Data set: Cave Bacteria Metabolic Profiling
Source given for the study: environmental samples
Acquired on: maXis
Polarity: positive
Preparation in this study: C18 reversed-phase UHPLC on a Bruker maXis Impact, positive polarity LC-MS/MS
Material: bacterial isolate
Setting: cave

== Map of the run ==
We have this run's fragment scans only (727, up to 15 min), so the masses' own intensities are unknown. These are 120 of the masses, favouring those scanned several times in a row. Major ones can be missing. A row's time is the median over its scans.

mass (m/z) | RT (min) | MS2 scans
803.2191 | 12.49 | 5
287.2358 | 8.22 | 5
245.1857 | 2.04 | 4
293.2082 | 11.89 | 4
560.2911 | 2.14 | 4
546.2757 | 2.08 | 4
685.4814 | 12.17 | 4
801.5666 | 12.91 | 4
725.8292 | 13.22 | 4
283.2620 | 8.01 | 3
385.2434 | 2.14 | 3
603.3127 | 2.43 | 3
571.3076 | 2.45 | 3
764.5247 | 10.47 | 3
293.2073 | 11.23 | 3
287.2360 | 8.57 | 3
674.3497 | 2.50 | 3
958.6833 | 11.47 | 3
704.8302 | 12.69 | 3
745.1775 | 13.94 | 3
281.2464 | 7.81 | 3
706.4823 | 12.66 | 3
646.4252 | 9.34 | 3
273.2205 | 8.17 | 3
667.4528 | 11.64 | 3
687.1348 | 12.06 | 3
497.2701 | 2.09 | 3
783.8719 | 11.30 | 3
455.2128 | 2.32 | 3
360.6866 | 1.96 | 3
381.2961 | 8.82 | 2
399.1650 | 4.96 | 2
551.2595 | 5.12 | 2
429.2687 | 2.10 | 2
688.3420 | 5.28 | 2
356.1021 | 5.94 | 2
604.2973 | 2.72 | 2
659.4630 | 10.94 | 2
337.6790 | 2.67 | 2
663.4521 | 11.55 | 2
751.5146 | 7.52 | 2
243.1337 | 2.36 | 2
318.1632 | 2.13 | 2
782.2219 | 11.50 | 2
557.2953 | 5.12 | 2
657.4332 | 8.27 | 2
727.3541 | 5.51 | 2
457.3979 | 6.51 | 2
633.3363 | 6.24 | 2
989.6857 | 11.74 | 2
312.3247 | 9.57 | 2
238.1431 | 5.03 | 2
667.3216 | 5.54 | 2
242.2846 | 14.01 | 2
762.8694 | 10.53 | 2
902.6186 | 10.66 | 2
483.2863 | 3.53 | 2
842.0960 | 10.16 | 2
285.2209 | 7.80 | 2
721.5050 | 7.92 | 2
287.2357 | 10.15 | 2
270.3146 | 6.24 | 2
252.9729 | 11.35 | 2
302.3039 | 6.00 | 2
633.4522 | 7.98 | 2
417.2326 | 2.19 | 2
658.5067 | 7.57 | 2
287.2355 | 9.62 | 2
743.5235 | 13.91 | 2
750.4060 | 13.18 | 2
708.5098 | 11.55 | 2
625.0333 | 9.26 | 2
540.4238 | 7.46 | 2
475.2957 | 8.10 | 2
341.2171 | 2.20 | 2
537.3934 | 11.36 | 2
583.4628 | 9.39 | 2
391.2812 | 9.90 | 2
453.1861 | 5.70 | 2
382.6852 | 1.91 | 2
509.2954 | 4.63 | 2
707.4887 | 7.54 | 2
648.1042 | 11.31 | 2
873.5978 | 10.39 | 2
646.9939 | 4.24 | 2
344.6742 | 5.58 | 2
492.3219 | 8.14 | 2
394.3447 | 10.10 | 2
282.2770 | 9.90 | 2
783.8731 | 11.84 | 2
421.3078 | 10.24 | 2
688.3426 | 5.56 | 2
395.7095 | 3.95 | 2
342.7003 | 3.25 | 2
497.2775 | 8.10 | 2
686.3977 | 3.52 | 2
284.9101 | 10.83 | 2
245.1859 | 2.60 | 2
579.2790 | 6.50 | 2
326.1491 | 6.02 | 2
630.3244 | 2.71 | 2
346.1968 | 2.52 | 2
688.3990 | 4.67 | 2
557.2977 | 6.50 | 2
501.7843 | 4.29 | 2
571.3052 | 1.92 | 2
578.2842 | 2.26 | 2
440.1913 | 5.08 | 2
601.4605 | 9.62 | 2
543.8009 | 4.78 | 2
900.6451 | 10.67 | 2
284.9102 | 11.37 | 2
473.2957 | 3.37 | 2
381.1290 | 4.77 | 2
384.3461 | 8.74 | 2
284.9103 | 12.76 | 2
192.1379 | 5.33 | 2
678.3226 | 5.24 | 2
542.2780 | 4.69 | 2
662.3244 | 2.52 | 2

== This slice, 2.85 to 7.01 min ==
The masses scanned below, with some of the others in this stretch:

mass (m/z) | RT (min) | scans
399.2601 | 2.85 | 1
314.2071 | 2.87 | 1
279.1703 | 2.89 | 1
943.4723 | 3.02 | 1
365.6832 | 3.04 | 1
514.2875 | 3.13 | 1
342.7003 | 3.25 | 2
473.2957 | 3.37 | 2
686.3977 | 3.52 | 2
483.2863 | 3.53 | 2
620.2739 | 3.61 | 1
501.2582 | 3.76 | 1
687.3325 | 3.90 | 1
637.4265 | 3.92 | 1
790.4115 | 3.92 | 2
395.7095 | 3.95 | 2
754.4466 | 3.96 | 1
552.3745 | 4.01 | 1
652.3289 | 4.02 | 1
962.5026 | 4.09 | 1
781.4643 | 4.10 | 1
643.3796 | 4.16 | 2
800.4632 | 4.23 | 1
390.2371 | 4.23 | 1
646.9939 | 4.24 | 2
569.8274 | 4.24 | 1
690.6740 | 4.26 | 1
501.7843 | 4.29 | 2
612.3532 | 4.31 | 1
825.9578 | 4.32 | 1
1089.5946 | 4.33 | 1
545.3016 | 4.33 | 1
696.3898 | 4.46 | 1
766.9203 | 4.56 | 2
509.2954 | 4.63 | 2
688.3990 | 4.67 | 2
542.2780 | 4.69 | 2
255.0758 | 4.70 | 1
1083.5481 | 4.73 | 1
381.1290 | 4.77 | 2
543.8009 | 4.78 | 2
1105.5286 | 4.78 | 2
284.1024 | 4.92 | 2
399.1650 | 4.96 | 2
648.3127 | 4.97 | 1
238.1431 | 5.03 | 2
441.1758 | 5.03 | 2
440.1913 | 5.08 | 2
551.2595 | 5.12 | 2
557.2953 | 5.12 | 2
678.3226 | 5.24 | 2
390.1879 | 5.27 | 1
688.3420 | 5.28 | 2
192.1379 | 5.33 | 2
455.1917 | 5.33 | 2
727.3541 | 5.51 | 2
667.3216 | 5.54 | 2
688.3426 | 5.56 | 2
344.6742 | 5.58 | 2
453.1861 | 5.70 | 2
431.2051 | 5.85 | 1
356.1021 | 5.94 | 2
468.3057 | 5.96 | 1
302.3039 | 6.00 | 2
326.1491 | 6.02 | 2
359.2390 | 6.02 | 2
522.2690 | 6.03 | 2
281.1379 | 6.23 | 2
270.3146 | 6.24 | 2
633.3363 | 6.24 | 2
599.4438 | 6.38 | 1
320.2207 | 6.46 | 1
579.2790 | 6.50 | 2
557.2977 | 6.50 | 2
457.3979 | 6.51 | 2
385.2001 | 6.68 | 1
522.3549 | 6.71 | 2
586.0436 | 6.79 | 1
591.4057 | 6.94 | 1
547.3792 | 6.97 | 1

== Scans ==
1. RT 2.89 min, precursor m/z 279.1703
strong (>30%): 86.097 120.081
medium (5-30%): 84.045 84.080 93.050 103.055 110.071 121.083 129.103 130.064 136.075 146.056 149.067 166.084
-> C15H22N2O3, [M+H]+: H-Leu-Phe-OH or an isomer (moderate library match). CC(C)CC(N)C(=O)NC(Cc1ccccc1)C(=O)O. Class: Organic acids and derivatives > Carboxylic acids and derivatives.
Peak assignments:
84.080 C5H10N+
86.097 C5H12N+
103.055 C8H7+
120.081 C8H10N+

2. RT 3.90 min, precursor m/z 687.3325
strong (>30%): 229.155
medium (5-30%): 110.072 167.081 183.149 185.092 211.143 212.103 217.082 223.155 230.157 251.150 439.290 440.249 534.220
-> Formula: undetermined. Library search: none.

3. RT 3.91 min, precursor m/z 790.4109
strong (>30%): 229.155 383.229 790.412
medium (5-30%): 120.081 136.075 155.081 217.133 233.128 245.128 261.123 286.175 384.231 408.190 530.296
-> Likely CCC(C)C(NC(=O)C1CCCN1C(=O)CNC(=O)C1CCCN1C(=O)C(Cc1ccccc1)NC(=O)C1CCCN1C(=O)C(N)Cc1ccc(O)cc1)C(=O)O or a close isomer (C41H55N7O9, [M+H]+).
Peak assignments:
120.081 C8H10N+
136.075 C8H10NO+
155.081 C7H11N2O2+
217.133 C13H17N2O+
229.155 C11H21N2O3+
233.128 C13H17N2O2+
245.128 C14H17N2O2+
790.412 C41H56N7O9+ precursor

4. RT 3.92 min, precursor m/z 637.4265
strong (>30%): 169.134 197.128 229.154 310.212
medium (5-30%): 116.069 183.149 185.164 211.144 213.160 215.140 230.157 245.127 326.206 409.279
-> C32H57N6O7+; most likely C32H56N6O7 as [M+H]+. No structure assigned.
Peak assignments:
169.134 C9H17N2O+
183.149 C10H19N2O+
185.164 C10H21N2O+
197.128 C10H17N2O2+
211.144 C11H19N2O2+
213.160 C11H21N2O2+
215.140 C10H19N2O3+
229.154 C11H21N2O3+

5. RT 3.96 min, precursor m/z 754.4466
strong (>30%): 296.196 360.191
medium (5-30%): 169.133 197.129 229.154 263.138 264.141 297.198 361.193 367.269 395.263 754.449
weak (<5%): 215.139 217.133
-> C39H60N7O8+; most likely C39H59N7O8 as [M+H]+. No structure assigned.
Peak assignments:
169.133 C9H17N2O+
197.129 C10H17N2O2+
215.139 C10H19N2O3+
217.133 C13H17N2O+
229.154 C11H21N2O3+
754.449 C39H60N7O8+ precursor
Possible structures for C39H59N7O8 [M+H]+ (probability):
CC(C)C(N)C(=O)N1CCCC1C(=O)NC(C(=O)NC(C(=O)N1CCCC1C(=O)N1CCCC1C(=O)NC(Cc1ccccc1)C(=O)O)C(C)C)C(C)C (in silico) (0.12)
none of these (0.88)

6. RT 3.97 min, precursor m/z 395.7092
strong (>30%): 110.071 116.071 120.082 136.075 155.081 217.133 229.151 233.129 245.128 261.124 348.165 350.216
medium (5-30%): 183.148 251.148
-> By mass alone: 116.071 C5H10NO2+. Formula: undetermined. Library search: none.

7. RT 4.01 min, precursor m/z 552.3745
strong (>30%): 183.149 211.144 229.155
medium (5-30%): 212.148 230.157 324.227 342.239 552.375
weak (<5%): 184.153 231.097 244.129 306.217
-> C28H50N5O6+; most likely C28H49N5O6 as [M+H]+. No structure assigned.
Peak assignments:
183.149 C10H19N2O+
211.144 C11H19N2O2+
229.155 C11H21N2O3+
552.375 C28H50N5O6+ precursor
Possible structures for C28H49N5O6 [M+H]+ (probability):
CC(C)CC(N)C(=O)N1CCCC1C(=O)NC(CC(C)C)C(=O)N1CCCC1C(=O)NC(CC(C)C)C(=O)O (0.11)
CCC(C)C(N)C(=O)N1CCCC1C(=O)NC(C(=O)N1CCCC1C(=O)NC(C(=O)O)C(C)CC)C(C)CC (in silico) (0.04)
none of these (0.85)

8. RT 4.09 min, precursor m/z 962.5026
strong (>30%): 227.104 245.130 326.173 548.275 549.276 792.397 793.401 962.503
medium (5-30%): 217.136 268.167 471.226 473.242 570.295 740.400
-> C48H68N9O12+; most likely C48H67N9O12 as [M+H]+. No structure assigned. Class: Carboxylic acids and derivatives.
Peak assignments:
217.136 C13H17N2O+
962.503 C48H68N9O12+ precursor
Possible structures for C48H67N9O12 [M+H]+ (probability):
CC(NC(=O)C(N)C(C)C)C(=O)N1CCCC1C(=O)NC(Cc1ccccc1)C(=O)N1CCCC1C(=O)NC(CCC(=O)O)C(=O)NC(C(=O)NC(Cc1ccccc1)C(=O)NCC(=O)O)C(C)C (in silico) (0.14)
none of these (0.86)

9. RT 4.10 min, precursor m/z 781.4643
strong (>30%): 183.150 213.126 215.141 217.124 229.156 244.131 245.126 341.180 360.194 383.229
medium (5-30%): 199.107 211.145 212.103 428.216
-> Formula: undetermined. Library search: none.

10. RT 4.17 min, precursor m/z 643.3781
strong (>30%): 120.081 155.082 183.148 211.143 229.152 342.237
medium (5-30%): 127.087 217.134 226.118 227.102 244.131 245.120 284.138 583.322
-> [M+H]+ of C33H50N6O7; a weak lead is CCC(C)C(NC(=O)C1CCCN1C(=O)C(Cc1ccccc1)NC(=O)C1CCCN1C(=O)CN)C(=O)NC(CC(C)C)C(=O)O or something close to it. Class: Polypeptides.
Peak assignments:
120.081 C8H10N+
127.087 C6H11N2O+
155.082 C7H11N2O2+
183.148 C10H19N2O+
217.134 C13H17N2O+
226.118 C10H16N3O3+
229.152 C11H21N2O3+
583.322 C30H43N6O6+ loss of C3H8O
Possible structures for C33H50N6O7 [M+H]+ (probability):
CCC(C)C(NC(=O)C1CCCN1C(=O)C(Cc1ccccc1)NC(=O)C1CCCN1C(=O)CN)C(=O)NC(CC(C)C)C(=O)O (0.10)
CCC(C)C(NC(=O)C(NC(=O)C1CCCN1C(=O)C(Cc1ccccc1)NC(=O)C1CCCN1C(=O)CN)C(C)CC)C(=O)O (0.08)
none of these (0.82)

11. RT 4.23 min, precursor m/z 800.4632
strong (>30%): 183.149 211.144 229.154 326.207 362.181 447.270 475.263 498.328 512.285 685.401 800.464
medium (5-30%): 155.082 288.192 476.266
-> Best ion formula, uncertain: C40H62N7O10+. A better scan would help confirm this.
Peak assignments:
155.082 C7H11N2O2+
183.149 C10H19N2O+
211.144 C11H19N2O2+
229.154 C11H21N2O3+
800.464 C40H62N7O10+ precursor

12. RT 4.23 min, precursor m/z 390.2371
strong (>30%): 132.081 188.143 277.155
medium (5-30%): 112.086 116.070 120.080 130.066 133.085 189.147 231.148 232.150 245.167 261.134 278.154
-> Best ion formula, uncertain: C21H32N3O4+.
Peak assignments:
112.086 C5H10N3+
116.070 C5H10NO2+
120.080 C8H10N+
130.066 C9H8N+
132.081 C9H10N+
188.143 C13H18N+
231.148 C14H19N2O+
245.167 C15H21N2O+
277.155 C15H21N2O3+
278.154 C19H20NO+

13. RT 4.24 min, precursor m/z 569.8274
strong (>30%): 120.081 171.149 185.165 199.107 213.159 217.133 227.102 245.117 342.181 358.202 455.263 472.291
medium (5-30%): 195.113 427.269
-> Formula: undetermined. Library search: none.

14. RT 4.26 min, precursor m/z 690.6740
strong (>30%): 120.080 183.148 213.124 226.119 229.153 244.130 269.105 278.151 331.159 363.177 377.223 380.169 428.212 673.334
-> Formula: undetermined. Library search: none.

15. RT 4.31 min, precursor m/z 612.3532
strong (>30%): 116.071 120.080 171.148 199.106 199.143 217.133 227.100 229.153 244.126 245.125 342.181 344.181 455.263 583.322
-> By mass alone: 116.071 C5H10NO2+. Formula: undetermined. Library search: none.

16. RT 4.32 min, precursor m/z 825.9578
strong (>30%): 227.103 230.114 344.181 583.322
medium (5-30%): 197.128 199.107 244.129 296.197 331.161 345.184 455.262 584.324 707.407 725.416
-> Formula: undetermined. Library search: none.

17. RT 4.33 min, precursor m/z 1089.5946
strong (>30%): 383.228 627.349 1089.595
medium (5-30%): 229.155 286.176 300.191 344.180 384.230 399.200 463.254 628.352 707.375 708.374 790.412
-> C55H81N10O13+; most likely C55H80N10O13 as [M+H]+. No structure assigned. Class: Polypeptides.
Peak assignments:
229.155 C11H21N2O3+
1089.595 C55H81N10O13+ precursor
Possible structures for C55H80N10O13 [M+H]+ (probability):
CCC(C)C(NC(=O)C1CCCN1C(=O)CNC(=O)C1CCCN1C(=O)C(Cc1ccccc1)NC(=O)C1CCCN1C(=O)C(Cc1ccc(O)cc1)NC(=O)C(NC(=O)C(CC(C)C)NC(=O)C(N)CO)C(C)C)C(=O)O (0.50)
none of these (0.50)

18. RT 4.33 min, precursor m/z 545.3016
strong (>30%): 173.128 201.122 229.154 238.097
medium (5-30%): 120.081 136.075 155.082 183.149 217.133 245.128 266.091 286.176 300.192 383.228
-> By mass alone: 120.081 C8H10N+. Commonly read as 120.081 (phenylalanine immonium), though other structures fit. Formula: undetermined. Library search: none.

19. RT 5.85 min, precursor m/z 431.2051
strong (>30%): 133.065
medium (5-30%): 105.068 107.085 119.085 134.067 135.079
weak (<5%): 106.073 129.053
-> Composition C24H31O7+; not identified further.
Peak assignments:
105.068 C8H9+
107.085 C8H11+
119.085 C9H11+
133.065 C9H9O+

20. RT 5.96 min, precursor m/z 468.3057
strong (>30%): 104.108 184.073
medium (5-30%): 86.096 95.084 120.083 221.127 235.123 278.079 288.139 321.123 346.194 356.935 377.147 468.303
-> Level 3: LPC 14:0 | C22H46NO7P | [M+H]+. The spectrum gives chain length, not branching or attachment site.
Peak assignments:
86.096 C5H12N+
95.084 C7H11+
104.108 C5H14NO+
184.073 C5H15NO4P+

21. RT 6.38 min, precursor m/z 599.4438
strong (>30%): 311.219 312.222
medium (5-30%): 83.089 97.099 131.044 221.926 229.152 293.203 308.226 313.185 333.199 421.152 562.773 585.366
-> Formula: undetermined. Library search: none.

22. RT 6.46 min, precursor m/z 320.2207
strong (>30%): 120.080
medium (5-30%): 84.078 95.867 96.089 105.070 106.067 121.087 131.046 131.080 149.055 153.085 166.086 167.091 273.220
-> [M+H]+ of C19H29NO3; a weak lead is Phe-C10:0, CCCCCCCCCC(=O)NC(Cc1ccccc1)C(=O)O or something close to it. Class: Carboxylic acids and derivatives.
Peak assignments:
105.070 C8H9+
106.067 C7H8N+
120.080 C8H10N+
121.087 C5H13O3+
166.086 C9H12NO2+
Possible structures for C19H29NO3 [M+H]+ (probability):
Phe-C10:0, CCCCCCCCCC(=O)NC(Cc1ccccc1)C(=O)O (0.43)
2-(3,7-dimethyloctanoylamino)-3-phenylpropanoic acid, CC(C)CCCC(C)CC(=O)NC(Cc1ccccc1)C(=O)O (0.05)
none of these (0.52)

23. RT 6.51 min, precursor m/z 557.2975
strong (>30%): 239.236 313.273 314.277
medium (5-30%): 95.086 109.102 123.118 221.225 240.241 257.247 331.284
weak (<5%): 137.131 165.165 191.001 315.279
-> Tentatively the lipid SQMG 16:0 (C25H48O11S, [M+H]+).
Peak assignments:
95.086 C7H11+
109.102 C8H13+
123.118 C9H15+
137.131 C10H17+
165.165 C12H21+
191.001 C6H7O5S+
221.225 C16H29+
239.236 C16H31O+
257.247 C16H33O2+
313.273 C19H37O3+
331.284 C19H39O4+

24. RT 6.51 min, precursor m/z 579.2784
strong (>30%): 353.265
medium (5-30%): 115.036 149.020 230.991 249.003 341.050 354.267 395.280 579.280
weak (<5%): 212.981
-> Elutes with scan 23, and the two masses fit one molecule, C25H48O11S, as [M+H]+ there and [M+Na]+ here. Likely the lipid SQMG 16:0 (C25H48O11S, [M+Na]+).
Peak assignments:
115.036 C3H8NaO3+
579.280 C25H48NaO11S+ precursor

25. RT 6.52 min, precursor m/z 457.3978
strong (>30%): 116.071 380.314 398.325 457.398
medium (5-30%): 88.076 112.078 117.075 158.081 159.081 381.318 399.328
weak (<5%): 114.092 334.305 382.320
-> Precursor loses C3H9N to 398.325. By mass alone: 116.071 C5H10NO2+, 112.078 C6H10NO+, 88.076 C4H10NO+. Tentative formulas, best first: C26H53N2O4+, score 0.09. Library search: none.

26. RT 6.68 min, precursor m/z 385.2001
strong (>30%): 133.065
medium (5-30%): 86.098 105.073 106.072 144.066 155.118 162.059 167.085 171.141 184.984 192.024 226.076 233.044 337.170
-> By mass alone: 86.098 C5H12N+. Formula: undetermined. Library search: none.

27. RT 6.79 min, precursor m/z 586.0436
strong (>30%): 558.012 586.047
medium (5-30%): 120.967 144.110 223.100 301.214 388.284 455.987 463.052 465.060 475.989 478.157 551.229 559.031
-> Precursor loses HCN to 559.031, C2H4 to 558.012. Formula: undetermined. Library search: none.

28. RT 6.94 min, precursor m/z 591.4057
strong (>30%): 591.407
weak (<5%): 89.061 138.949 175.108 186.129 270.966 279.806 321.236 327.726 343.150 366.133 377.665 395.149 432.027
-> Best ion formula, uncertain: C29H60NaO10+. Another ion of the same compound would help confirm this.

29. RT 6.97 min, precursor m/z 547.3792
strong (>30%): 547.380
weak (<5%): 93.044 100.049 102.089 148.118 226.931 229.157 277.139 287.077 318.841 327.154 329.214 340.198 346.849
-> Best ion formula, uncertain: C27H56NaO9+. Another ion of the same compound would help confirm this.

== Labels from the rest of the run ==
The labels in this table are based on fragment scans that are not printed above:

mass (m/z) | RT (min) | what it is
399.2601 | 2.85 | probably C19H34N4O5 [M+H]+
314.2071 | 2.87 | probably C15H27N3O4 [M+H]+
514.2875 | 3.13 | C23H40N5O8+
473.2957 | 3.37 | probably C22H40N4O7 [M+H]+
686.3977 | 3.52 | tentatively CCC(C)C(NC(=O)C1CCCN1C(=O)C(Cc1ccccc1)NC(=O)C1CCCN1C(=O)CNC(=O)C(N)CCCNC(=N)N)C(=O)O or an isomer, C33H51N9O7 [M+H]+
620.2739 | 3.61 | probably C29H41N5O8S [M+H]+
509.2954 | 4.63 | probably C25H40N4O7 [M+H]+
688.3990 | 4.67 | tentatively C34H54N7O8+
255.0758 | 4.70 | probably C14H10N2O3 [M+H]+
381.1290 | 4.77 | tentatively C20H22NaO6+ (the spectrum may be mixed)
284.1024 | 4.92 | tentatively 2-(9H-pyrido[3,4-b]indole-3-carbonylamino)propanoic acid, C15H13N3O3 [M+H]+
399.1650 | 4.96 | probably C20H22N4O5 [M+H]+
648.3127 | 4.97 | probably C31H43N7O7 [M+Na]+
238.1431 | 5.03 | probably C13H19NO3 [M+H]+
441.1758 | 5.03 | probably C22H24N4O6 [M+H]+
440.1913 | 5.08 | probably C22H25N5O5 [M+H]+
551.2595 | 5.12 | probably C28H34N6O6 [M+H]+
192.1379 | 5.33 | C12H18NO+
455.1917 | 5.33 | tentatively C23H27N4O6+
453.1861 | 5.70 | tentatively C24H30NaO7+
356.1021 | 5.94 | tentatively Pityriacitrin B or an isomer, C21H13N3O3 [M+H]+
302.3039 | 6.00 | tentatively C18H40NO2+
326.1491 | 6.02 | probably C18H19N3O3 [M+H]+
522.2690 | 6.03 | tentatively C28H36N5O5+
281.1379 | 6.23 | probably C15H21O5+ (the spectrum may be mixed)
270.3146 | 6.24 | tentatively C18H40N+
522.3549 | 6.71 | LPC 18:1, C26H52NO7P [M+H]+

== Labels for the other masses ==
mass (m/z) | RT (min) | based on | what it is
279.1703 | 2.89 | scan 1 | tentatively H-Leu-Phe-OH or an isomer, C15H22N2O3 [M+H]+
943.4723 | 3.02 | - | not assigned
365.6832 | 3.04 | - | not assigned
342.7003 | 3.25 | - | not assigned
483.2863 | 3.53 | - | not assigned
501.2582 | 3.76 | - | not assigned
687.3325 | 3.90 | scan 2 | not assigned
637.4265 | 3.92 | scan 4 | probably C32H56N6O7 [M+H]+
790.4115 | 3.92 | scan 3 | likely CCC(C)C(NC(=O)C1CCCN1C(=O)CNC(=O)C1CCCN1C(=O)C(Cc1ccccc1)NC(=O)C1CCCN1C(=O)C(N)Cc1ccc(O)cc1)C(=O)O or an isomer, C41H55N7O9 [M+H]+
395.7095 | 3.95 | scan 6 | not assigned
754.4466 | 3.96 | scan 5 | probably C39H59N7O8 [M+H]+
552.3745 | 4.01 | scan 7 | probably C28H49N5O6 [M+H]+
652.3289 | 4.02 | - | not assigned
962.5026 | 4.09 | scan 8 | probably C48H67N9O12 [M+H]+
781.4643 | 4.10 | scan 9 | not assigned
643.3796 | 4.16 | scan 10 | tentatively CCC(C)C(NC(=O)C1CCCN1C(=O)C(Cc1ccccc1)NC(=O)C1CCCN1C(=O)CN)C(=O)NC(CC(C)C)C(=O)O or an isomer, C33H50N6O7 [M+H]+
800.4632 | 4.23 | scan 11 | tentatively C40H62N7O10+
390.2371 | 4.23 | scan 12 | tentatively C21H32N3O4+
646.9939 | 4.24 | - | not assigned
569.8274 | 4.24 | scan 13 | not assigned
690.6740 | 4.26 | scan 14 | not assigned
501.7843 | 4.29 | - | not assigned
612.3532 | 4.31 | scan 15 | not assigned
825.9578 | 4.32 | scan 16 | not assigned
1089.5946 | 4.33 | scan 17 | probably C55H80N10O13 [M+H]+
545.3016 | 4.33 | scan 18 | not assigned
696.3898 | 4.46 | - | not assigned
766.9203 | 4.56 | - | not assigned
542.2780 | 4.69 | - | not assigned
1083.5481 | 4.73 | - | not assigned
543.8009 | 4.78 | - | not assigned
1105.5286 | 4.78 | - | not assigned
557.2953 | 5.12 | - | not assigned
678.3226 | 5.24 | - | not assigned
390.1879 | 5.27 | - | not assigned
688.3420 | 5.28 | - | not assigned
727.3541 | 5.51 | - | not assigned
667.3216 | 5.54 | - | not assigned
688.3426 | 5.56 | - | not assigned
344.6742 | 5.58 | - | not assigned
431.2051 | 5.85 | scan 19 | C24H31O7+
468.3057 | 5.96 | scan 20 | LPC 14:0, C22H46NO7P [M+H]+
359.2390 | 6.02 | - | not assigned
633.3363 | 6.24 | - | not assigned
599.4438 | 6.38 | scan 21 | not assigned
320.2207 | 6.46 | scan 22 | tentatively Phe-C10:0 or an isomer, C19H29NO3 [M+H]+
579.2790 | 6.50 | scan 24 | likely SQMG 16:0, C25H48O11S [M+Na]+
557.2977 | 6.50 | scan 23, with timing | probably [M+H]+ of the molecule that gives 579.2790 (likely SQMG 16:0)
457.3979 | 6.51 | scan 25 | not assigned
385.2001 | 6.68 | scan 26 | not assigned
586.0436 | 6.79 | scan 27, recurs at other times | not assigned (perhaps background, or a peak's tail)
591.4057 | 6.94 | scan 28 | tentatively C29H60NaO10+
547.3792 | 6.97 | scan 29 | tentatively C27H56NaO9+

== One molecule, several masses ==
- At 6.50 min, 2 masses probably come from one molecule, likely SQMG 16:0 (C25H48O11S): 579.2790 [M+Na]+ and 557.2977 [M+H]+.